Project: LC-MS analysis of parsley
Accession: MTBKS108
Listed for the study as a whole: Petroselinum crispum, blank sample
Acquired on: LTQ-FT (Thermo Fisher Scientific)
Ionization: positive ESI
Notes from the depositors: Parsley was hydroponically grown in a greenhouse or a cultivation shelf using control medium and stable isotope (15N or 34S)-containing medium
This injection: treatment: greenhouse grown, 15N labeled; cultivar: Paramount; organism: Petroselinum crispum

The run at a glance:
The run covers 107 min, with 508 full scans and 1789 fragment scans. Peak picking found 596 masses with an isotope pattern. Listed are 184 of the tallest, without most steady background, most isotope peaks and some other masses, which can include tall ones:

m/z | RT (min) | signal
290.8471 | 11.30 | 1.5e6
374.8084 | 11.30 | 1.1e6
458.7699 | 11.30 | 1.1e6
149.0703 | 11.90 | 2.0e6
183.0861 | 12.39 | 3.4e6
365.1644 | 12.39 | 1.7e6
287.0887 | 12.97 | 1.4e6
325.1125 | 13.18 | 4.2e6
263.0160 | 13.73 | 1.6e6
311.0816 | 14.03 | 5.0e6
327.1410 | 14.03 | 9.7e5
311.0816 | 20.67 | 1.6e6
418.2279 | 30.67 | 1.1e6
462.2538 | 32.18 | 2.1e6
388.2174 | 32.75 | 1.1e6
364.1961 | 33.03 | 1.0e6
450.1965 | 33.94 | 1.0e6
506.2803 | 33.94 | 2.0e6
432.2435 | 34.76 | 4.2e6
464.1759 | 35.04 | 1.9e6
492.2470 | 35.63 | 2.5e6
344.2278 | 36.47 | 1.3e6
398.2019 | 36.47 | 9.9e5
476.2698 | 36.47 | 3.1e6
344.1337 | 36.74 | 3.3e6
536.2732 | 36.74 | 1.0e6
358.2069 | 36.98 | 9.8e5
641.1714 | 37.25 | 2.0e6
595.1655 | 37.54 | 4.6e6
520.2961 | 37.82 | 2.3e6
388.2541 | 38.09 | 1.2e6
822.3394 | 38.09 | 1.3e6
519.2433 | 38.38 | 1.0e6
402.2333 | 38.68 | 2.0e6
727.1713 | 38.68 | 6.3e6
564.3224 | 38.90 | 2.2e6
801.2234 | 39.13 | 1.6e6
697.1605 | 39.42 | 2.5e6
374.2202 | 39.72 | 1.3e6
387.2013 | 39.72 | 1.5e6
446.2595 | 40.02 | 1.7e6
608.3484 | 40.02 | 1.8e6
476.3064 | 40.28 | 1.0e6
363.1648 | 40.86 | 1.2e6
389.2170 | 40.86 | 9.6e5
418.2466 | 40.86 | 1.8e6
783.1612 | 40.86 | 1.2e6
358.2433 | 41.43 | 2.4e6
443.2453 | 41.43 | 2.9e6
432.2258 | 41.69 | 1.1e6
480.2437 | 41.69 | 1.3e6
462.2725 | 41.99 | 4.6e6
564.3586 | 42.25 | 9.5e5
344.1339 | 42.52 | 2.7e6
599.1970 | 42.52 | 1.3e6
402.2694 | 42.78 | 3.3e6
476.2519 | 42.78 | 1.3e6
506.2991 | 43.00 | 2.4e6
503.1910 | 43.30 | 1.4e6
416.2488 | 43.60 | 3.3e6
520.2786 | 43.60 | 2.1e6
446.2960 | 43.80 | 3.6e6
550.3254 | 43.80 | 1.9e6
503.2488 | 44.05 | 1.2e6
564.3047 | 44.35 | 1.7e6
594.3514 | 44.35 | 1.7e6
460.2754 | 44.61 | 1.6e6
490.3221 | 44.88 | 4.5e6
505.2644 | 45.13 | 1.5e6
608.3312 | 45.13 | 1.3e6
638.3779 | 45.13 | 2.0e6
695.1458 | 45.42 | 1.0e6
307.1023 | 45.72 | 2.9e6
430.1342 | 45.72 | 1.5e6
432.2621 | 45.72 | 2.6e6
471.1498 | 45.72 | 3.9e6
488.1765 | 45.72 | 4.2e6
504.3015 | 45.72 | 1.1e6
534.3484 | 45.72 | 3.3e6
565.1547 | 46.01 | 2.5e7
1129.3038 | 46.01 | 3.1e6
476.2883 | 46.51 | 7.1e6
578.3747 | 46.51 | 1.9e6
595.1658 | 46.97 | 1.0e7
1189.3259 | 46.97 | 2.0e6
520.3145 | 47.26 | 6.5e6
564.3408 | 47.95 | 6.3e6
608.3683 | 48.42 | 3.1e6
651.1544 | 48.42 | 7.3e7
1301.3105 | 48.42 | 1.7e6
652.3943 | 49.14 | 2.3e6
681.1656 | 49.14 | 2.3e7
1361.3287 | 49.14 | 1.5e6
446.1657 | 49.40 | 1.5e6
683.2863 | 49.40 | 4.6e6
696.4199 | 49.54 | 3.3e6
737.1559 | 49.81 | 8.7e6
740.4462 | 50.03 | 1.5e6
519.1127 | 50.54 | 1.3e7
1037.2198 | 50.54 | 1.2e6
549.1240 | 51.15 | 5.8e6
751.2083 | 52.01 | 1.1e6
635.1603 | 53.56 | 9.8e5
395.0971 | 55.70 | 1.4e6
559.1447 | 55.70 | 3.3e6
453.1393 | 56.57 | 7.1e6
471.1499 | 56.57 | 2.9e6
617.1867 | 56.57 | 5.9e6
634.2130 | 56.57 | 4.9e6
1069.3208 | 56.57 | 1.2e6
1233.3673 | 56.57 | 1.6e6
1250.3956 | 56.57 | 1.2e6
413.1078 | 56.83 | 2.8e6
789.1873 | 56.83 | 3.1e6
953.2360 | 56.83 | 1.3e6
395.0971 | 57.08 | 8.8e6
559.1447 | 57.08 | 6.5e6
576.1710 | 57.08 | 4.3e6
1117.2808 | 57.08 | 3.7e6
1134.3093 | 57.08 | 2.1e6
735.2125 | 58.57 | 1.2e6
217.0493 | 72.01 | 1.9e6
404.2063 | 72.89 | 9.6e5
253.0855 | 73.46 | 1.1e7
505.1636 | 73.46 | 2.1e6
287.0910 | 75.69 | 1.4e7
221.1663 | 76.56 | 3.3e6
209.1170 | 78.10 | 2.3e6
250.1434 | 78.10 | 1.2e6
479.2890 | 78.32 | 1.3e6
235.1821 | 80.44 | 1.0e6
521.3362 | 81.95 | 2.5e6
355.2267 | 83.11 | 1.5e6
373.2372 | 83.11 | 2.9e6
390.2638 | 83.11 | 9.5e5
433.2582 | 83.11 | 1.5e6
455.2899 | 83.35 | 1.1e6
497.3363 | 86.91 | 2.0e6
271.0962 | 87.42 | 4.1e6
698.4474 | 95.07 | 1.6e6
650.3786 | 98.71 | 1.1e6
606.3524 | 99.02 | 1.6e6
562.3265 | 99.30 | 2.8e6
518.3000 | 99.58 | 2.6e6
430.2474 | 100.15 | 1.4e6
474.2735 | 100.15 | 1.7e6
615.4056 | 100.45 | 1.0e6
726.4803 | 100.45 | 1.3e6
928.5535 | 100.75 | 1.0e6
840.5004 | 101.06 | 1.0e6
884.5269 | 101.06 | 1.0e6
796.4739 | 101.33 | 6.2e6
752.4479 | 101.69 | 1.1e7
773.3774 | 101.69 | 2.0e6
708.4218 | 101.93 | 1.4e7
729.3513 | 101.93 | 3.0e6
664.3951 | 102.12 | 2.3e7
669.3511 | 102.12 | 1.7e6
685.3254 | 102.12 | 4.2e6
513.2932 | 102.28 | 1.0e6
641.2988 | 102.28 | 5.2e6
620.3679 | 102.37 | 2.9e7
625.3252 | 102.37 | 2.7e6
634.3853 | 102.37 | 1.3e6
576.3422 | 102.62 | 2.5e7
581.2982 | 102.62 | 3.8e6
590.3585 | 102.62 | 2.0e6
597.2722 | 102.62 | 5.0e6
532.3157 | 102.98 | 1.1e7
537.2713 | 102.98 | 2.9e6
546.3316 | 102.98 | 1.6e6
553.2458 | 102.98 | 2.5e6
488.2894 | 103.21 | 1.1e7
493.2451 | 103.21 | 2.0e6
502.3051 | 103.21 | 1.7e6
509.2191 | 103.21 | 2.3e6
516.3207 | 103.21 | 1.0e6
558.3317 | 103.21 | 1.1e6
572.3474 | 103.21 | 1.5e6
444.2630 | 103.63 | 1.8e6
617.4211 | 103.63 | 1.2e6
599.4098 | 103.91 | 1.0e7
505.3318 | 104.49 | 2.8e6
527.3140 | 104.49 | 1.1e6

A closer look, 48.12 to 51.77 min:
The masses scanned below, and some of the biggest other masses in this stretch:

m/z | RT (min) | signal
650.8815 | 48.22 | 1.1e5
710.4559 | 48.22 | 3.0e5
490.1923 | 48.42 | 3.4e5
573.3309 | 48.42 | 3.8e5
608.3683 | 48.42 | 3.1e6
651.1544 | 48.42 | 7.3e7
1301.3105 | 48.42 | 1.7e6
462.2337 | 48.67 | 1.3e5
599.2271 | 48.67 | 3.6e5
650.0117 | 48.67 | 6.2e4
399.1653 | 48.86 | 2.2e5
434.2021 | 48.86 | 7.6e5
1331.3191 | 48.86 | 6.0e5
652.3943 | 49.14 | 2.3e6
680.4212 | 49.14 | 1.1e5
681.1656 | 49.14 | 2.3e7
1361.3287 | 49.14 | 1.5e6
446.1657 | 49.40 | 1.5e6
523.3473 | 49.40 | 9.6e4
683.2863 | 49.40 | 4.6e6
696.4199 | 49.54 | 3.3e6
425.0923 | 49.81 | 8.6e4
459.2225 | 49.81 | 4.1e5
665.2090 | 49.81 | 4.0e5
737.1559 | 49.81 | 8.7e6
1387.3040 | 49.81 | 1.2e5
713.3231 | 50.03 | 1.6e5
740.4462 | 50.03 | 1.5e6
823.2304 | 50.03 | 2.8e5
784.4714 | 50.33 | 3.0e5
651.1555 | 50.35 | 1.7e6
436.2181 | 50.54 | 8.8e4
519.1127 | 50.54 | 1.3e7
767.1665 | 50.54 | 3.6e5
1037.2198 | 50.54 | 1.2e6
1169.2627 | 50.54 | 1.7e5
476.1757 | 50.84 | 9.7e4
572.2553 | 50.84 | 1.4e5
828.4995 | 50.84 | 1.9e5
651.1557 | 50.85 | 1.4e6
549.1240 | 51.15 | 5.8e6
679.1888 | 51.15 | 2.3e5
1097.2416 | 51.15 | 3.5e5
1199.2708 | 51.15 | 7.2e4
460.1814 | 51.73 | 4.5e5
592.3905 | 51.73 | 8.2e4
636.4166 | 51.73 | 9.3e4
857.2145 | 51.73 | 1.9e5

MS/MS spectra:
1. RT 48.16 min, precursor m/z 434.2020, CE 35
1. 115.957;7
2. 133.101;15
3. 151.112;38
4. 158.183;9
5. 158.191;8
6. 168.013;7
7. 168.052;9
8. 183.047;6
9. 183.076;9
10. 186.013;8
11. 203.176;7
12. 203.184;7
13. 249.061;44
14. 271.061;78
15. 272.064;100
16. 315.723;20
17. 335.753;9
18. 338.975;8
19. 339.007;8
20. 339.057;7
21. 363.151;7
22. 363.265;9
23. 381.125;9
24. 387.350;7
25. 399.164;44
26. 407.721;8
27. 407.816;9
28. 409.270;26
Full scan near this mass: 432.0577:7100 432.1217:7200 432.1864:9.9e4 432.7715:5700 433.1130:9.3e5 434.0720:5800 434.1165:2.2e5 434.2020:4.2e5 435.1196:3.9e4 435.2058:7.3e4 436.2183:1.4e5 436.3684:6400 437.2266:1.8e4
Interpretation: Neutral losses: H2O + NH3 to 399.164.

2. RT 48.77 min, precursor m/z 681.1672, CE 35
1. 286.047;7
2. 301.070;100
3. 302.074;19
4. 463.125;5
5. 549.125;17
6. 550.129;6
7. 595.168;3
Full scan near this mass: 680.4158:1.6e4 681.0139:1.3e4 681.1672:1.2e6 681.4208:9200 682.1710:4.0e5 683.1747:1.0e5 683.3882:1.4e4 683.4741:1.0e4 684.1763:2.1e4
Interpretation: C30H33O18+; most likely C30H32O18 as [M+H]+. No structure assigned. Confidence 0.79.
Peaks: m/z 301.070 C16H13O6+; m/z 463.125 C22H23O11+; m/z 549.125 C25H25O14+

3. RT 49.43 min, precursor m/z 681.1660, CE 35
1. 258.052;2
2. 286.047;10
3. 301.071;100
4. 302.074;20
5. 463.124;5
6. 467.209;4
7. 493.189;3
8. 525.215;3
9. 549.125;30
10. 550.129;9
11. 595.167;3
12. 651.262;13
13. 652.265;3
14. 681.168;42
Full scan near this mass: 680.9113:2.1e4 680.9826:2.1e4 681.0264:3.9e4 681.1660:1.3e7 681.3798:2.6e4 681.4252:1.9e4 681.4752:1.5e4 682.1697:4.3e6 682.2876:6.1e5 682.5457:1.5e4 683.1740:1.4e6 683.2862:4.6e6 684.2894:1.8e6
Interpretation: C30H33O18+; most likely C30H32O18 as [M+H]+. No structure assigned. Confidence 0.78.
Peaks: m/z 301.071 C16H13O6+; m/z 463.124 C22H23O11+; m/z 549.125 C25H25O14+; m/z 681.168 precursor

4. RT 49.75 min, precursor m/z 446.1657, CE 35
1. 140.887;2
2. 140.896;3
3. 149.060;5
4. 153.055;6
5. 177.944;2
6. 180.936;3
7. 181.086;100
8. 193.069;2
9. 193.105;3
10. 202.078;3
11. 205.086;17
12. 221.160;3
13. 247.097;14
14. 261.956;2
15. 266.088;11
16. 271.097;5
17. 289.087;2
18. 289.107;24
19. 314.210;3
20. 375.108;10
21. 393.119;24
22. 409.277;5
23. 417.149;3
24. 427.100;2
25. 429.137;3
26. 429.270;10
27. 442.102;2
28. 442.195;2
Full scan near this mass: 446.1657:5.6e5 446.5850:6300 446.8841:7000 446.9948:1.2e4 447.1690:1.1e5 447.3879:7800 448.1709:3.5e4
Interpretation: C19H28NO11+; most likely C19H24O11 as [M+NH4]+. No structure assigned. Confidence 0.94.
Peaks: m/z 149.060 C9H9O2+; m/z 153.055 C8H9O3+; m/z 181.086 C10H13O3+; m/z 205.086 C12H13O3+; m/z 247.097 C14H15O4+; m/z 266.088 C9H16NO8+; m/z 271.097 C16H15O4+; m/z 289.107 C16H17O5+; m/z 375.108 C19H19O8+; m/z 393.119 C19H21O9+ (loss of 2 H2O + NH3)

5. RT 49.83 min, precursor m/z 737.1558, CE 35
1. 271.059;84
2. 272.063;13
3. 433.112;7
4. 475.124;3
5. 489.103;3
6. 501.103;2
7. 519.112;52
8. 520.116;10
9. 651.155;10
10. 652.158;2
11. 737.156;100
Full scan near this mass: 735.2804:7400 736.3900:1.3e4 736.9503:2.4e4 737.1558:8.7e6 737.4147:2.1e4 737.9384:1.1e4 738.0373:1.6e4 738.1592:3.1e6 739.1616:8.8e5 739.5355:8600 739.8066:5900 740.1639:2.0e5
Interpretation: Tentative composition C32H33O20+. Confidence 0.77.
Peaks: m/z 271.059 C15H11O5+; m/z 433.112 C21H21O10+; m/z 519.112 C24H23O13+; m/z 651.155 C29H31O17+ (loss of C3H2O3); m/z 737.156 precursor

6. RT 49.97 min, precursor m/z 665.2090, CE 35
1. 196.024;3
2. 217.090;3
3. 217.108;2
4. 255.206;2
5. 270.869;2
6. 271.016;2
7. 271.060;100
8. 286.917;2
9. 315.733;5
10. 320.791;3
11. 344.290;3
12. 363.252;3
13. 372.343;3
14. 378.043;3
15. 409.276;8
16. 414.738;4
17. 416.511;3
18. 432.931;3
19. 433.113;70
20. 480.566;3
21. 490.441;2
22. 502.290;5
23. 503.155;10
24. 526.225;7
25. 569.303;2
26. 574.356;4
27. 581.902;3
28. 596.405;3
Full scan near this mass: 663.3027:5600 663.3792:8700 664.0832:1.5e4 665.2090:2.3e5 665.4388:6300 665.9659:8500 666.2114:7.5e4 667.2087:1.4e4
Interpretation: Tentative composition C31H37O16+. Confidence 0.81.
Peaks: m/z 271.060 C15H11O5+; m/z 433.113 C21H21O10+; m/z 503.155 C25H27O11+

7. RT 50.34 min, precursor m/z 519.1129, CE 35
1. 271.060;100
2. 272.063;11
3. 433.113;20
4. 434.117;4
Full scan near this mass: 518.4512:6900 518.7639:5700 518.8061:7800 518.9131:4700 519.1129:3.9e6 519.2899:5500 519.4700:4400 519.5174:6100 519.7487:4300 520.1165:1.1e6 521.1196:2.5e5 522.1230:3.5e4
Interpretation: [M+H]+ of C24H22O13; a weak lead is O=C(O)CC(=O)OCC1OC(Oc2cc(O)c3c(=O)cc(-c4ccc(O)cc4)oc3c2)C(O)C(O)C1O or something close to it. Confidence 0.57.
Peaks: m/z 271.060 C15H11O5+; m/z 433.113 C21H21O10+ (loss of C3H2O3)

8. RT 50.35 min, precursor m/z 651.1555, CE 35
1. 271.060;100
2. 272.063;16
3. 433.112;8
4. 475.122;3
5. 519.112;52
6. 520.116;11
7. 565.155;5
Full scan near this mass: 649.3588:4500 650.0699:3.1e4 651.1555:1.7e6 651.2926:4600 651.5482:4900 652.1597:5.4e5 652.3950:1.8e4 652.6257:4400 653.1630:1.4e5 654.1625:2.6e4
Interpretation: C29H31O17+; most likely C29H30O17 as [M+H]+. No structure assigned. Confidence 0.83.
Peaks: m/z 271.060 C15H11O5+; m/z 433.112 C21H21O10+; m/z 519.112 C24H23O13+; m/z 565.155 C26H29O14+ (loss of C3H2O3)

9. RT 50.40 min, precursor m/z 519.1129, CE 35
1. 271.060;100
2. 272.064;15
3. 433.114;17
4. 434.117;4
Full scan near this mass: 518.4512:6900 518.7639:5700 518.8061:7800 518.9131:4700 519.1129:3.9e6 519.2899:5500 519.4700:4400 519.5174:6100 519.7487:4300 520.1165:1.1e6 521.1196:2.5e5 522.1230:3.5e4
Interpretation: [M+H]+ of C24H22O13; a weak lead is O=C(O)CC(=O)OCC1OC(Oc2cc(O)c3c(=O)cc(-c4ccc(O)cc4)oc3c2)C(O)C(O)C1O or something close to it. Confidence 0.57.
Peaks: m/z 271.060 C15H11O5+; m/z 433.114 C21H21O10+ (loss of C3H2O3)

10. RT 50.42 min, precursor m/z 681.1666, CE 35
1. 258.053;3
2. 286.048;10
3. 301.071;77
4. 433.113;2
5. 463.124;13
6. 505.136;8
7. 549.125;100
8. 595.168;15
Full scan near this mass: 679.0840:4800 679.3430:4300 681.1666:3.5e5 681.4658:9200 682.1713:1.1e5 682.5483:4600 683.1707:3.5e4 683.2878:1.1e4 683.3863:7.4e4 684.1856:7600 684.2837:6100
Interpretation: C30H33O18+; most likely C30H32O18 as [M+H]+. No structure assigned. Confidence 0.79.
Peaks: m/z 301.071 C16H13O6+; m/z 463.124 C22H23O11+; m/z 505.136 C24H25O12+; m/z 549.125 C25H25O14+; m/z 595.168 C27H31O15+ (loss of C3H2O3)

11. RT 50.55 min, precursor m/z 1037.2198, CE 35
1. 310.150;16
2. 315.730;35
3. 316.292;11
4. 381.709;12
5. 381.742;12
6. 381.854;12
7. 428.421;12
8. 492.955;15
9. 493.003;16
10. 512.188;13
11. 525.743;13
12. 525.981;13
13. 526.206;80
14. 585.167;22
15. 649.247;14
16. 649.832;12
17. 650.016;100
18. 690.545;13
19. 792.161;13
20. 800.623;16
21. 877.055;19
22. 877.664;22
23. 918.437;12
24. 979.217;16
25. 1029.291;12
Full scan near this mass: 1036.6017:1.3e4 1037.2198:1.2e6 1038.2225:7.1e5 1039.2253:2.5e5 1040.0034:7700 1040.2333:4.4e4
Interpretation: Tentative composition C48H45O26+. Another ion of the same compound would help confirm this. Much of the strong signal is not assigned to this ion.

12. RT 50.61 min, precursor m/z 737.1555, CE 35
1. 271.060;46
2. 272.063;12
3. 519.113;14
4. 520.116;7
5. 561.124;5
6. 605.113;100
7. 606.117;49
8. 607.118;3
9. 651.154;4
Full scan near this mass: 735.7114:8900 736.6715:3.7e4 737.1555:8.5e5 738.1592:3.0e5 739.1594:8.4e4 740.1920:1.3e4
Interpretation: Tentative composition C32H33O20+. Confidence 0.62.
Peaks: m/z 271.060 C15H11O5+; m/z 519.113 C24H23O13+; m/z 561.124 C26H25O14+; m/z 605.113 C27H25O16+; m/z 651.154 C29H31O17+ (loss of C3H2O3)

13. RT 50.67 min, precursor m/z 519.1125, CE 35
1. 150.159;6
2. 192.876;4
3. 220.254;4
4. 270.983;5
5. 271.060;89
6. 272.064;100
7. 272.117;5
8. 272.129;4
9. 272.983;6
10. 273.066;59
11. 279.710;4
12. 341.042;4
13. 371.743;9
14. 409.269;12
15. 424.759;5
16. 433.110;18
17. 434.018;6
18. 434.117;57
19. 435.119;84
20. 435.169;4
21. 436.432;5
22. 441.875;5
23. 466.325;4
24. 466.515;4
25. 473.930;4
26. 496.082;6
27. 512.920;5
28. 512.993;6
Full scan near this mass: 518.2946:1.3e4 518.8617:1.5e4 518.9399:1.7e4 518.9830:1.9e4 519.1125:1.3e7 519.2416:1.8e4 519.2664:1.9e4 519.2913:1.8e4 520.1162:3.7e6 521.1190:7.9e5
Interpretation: Ion formula C24H23O13+; adduct and structure open. This scan alone may not settle the call.

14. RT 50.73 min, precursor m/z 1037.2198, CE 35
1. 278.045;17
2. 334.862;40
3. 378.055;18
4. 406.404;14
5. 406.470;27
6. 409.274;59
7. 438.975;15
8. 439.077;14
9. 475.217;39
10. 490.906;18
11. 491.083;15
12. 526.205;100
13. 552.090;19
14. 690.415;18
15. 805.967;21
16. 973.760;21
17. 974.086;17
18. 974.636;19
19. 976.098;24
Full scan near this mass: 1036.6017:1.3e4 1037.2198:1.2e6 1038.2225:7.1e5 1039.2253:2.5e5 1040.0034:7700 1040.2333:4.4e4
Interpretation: Tentative composition C48H45O26+. Another ion of the same compound would help confirm this. Much of the strong signal is not assigned to this ion.

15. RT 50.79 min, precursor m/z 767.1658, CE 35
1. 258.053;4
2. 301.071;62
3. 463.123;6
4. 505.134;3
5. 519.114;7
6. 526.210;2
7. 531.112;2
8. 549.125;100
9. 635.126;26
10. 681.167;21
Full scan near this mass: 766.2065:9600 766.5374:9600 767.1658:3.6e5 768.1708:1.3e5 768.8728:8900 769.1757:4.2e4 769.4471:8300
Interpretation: Neutral losses: C3H2O3 to 681.167, C5H8O4 to 635.126.

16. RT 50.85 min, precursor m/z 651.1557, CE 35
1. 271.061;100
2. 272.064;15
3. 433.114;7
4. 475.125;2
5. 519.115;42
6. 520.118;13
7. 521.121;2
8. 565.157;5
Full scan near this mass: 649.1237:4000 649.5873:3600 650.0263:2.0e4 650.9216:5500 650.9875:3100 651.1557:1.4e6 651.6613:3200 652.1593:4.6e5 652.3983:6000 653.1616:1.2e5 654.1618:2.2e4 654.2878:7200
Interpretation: Tentative composition C29H31O17+. Confidence 0.53.
Candidates, with the chance of each: Malonylapiin, O=C(O)CC(=O)OCC1OC(Oc2cc(O)c3c(=O)cc(-c4ccc(O)cc4)oc3c2)C(OC2OCC(O)(CO)C2O)C(O)C1O as [M+H]+ (14%); O=C(O)CC(=O)OCC1OC(Oc2cc3c(O)cc(O)cc3[o+]c2-c2ccc(O)cc2)C(OC2OCC(O)C(O)C2O)C(O)C1O as [M]+ (4%); not listed (82%)
Peaks: m/z 271.061 C15H11O5+; m/z 433.114 C21H21O10+; m/z 519.115 C24H23O13+; m/z 565.157 C26H29O14+ (loss of C3H2O3)

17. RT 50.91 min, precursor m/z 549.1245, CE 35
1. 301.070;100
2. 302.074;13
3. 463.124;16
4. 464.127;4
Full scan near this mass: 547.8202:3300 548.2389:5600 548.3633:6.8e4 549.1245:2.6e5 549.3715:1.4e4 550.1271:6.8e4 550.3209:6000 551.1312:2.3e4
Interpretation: [M+H]+ of C25H24O14; a weak lead is Luteolin 4'-methyl ether 7-(6''-malonylglucoside), COc1ccc(-c2cc(=O)c3c(O)cc(OC4OC(COC(=O)CC(=O)O)C(O)C(O)C4O)cc3o2)cc1O or something close to it. Confidence 0.52.
Candidates, with the chance of each: Luteolin 4'-methyl ether 7-(6''-malonylglucoside), COc1ccc(-c2cc(=O)c3c(O)cc(OC4OC(COC(=O)CC(=O)O)C(O)C(O)C4O)cc3o2)cc1O as [M+H]+ (8%); Chrysoeriol 7-O-(6''-malonyl-glucoside), COc1cc(-c2cc(=O)c3c(O)cc(OC4OC(COC(=O)CC(=O)O)C(O)C(O)C4O)cc3o2)ccc1O as [M+H]+ (6%); Peonidin 3-(6''-malonyl-glucoside), COc1cc(-c2[o+]c3cc(O)cc(O)c3cc2OC2OC(COC(=O)CC(=O)O)C(O)C(O)C2O)ccc1O as [M]+ (5%); not listed (81%)
Peaks: m/z 301.070 C16H13O6+; m/z 463.124 C22H23O11+ (loss of C3H2O3)

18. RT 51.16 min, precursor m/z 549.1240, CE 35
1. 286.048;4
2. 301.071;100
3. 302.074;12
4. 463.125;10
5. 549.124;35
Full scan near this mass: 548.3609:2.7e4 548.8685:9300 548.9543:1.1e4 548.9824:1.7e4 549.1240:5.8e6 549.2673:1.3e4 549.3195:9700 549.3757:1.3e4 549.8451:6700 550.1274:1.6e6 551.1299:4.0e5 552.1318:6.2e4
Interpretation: [M+H]+ of C25H24O14; a weak lead is Luteolin 4'-methyl ether 7-(6''-malonylglucoside), COc1ccc(-c2cc(=O)c3c(O)cc(OC4OC(COC(=O)CC(=O)O)C(O)C(O)C4O)cc3o2)cc1O or something close to it. Confidence 0.52.
Candidates, with the chance of each: Luteolin 4'-methyl ether 7-(6''-malonylglucoside), COc1ccc(-c2cc(=O)c3c(O)cc(OC4OC(COC(=O)CC(=O)O)C(O)C(O)C4O)cc3o2)cc1O as [M+H]+ (8%); Chrysoeriol 7-O-(6''-malonyl-glucoside), COc1cc(-c2cc(=O)c3c(O)cc(OC4OC(COC(=O)CC(=O)O)C(O)C(O)C4O)cc3o2)ccc1O as [M+H]+ (6%); Peonidin 3-(6''-malonyl-glucoside), COc1cc(-c2[o+]c3cc(O)cc(O)c3cc2OC2OC(COC(=O)CC(=O)O)C(O)C(O)C2O)ccc1O as [M]+ (5%); not listed (81%)
Peaks: m/z 301.071 C16H13O6+; m/z 463.125 C22H23O11+ (loss of C3H2O3); m/z 549.124 precursor

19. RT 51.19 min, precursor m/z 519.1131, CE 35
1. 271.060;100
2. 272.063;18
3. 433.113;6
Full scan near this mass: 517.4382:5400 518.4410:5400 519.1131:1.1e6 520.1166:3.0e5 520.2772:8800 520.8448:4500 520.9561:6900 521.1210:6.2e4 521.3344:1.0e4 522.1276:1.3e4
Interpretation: Likely O=C(O)CC(=O)OCC1OC(Oc2cc(O)c3c(=O)cc(-c4ccc(O)cc4)oc3c2)C(O)C(O)C1O or a close isomer (C24H22O13, [M+H]+). Confidence 0.84.
Peaks: m/z 271.060 C15H11O5+; m/z 433.113 C21H21O10+ (loss of C3H2O3)

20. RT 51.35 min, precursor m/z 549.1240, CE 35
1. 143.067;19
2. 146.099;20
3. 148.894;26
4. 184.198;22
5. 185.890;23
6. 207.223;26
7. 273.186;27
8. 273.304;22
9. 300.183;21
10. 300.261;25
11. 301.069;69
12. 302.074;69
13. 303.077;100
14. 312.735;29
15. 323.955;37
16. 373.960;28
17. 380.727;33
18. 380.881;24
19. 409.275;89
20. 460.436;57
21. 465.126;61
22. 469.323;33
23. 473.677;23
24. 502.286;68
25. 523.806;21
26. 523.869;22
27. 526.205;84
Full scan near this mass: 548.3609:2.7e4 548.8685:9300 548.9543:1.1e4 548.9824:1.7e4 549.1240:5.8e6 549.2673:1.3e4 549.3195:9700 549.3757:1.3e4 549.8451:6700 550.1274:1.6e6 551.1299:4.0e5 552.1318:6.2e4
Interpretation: Tentative composition C25H25O14+. This scan alone may not settle the call. Much of the strong signal is not assigned to this ion.

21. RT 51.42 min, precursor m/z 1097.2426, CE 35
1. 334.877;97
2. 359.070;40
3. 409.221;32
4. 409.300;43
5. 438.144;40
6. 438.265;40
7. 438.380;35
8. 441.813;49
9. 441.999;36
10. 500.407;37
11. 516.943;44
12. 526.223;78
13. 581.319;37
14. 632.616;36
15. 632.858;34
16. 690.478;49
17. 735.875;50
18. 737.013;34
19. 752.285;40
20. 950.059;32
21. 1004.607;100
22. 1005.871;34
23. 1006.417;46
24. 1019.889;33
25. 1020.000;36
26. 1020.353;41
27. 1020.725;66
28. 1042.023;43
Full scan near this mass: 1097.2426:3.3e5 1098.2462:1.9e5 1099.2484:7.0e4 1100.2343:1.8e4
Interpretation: Tentative composition C50H49O28+. Another ion of the same compound would help confirm this. Much of the strong signal is not assigned to this ion.

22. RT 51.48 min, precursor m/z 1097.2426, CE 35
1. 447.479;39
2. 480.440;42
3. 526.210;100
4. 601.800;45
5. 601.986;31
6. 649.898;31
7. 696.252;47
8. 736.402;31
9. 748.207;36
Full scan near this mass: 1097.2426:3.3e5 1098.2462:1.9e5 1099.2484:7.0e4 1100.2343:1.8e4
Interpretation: Tentative composition C50H49O28+. Another ion of the same compound would help confirm this. Much of the strong signal is not assigned to this ion.

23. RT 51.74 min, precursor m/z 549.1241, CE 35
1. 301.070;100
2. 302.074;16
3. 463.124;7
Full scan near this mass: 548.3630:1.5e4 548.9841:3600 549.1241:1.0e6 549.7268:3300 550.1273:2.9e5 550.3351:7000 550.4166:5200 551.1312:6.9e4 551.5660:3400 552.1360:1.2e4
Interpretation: Likely Chrysoeriol 7-O-(6''-malonyl-glucoside), COc1cc(-c2cc(=O)c3c(O)cc(OC4OC(COC(=O)CC(=O)O)C(O)C(O)C4O)cc3o2)ccc1O or a close isomer (C25H24O14, [M+H]+). Confidence 0.85.
Candidates, with the chance of each: Chrysoeriol 7-O-(6''-malonyl-glucoside), COc1cc(-c2cc(=O)c3c(O)cc(OC4OC(COC(=O)CC(=O)O)C(O)C(O)C4O)cc3o2)ccc1O as [M+H]+ (10%); Peonidin 3-(6''-malonyl-glucoside), COc1cc(-c2[o+]c3cc(O)cc(O)c3cc2OC2OC(COC(=O)CC(=O)O)C(O)C(O)C2O)ccc1O as [M]+ (4%); Luteolin 4'-methyl ether 7-(6''-malonylglucoside), COc1ccc(-c2cc(=O)c3c(O)cc(OC4OC(COC(=O)CC(=O)O)C(O)C(O)C4O)cc3o2)cc1O as [M+H]+ (4%); not listed (82%)
Peaks: m/z 301.070 C16H13O6+; m/z 463.124 C22H23O11+ (loss of C3H2O3)

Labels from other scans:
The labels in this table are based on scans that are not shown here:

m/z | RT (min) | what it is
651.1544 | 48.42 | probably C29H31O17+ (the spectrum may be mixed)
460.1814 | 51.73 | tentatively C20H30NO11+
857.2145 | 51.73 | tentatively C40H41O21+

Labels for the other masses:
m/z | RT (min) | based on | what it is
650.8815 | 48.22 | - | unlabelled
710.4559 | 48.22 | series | probably a PEG-type polymer or detergent, one of a series with steps of C2H4O
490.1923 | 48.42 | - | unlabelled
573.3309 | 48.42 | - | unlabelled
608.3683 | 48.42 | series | probably a PEG-type polymer or detergent, one of a series with steps of C2H4O
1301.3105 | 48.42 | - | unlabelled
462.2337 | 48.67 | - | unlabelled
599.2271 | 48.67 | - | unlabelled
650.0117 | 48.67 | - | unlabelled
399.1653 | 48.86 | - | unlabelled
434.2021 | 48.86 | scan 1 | unlabelled
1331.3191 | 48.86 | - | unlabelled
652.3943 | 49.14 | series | probably a PEG-type polymer or detergent, one of a series with steps of C2H4O
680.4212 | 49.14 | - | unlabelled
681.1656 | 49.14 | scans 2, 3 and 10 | probably C30H32O18 [M+H]+
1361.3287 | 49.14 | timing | probably [2M+H]+ of the molecule that gives 681.1656 (C30H32O18)
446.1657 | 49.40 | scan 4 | probably C19H24O11 [M+NH4]+
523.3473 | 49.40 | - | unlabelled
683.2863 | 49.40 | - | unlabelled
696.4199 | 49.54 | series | probably a PEG-type polymer or detergent, one of a series with steps of C2H4O
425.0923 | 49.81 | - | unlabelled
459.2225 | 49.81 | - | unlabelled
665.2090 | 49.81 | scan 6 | tentatively C31H37O16+
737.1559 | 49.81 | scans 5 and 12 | tentatively C32H33O20+
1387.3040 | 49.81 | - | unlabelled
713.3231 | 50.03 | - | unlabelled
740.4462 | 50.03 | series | probably a PEG-type polymer or detergent, one of a series with steps of C2H4O
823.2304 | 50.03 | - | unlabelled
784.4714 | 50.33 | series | probably a PEG-type polymer or detergent, one of a series with steps of C2H4O
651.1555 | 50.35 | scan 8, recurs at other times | probably C29H30O17 [M+H]+ (perhaps background, or a peak's tail)
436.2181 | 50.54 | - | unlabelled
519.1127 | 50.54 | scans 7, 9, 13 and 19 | likely O=C(O)CC(=O)OCC1OC(Oc2cc(O)c3c(=O)cc(-c4ccc(O)cc4)oc3c2)C(O)C(O)C1O or an isomer, C24H22O13 [M+H]+
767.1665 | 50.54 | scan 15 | unlabelled
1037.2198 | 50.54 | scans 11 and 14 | tentatively C48H45O26+ (the spectrum may be mixed)
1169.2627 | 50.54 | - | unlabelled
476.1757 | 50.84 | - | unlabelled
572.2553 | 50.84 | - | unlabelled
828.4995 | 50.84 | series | probably a PEG-type polymer or detergent, one of a series with steps of C2H4O
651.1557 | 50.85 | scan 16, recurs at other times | tentatively C29H31O17+ (perhaps background, or a peak's tail)
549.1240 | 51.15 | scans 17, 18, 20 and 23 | likely Chrysoeriol 7-O-(6''-malonyl-glucoside) or an isomer, C25H24O14 [M+H]+
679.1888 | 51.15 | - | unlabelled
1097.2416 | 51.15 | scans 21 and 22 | tentatively C50H49O28+ (the spectrum may be mixed)
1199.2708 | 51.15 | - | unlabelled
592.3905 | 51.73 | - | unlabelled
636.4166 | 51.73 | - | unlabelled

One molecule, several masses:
- At 49.14 min, 2 masses probably come from one molecule, C30H32O18: 681.1656 [M+H]+ and 1361.3287 [2M+H]+.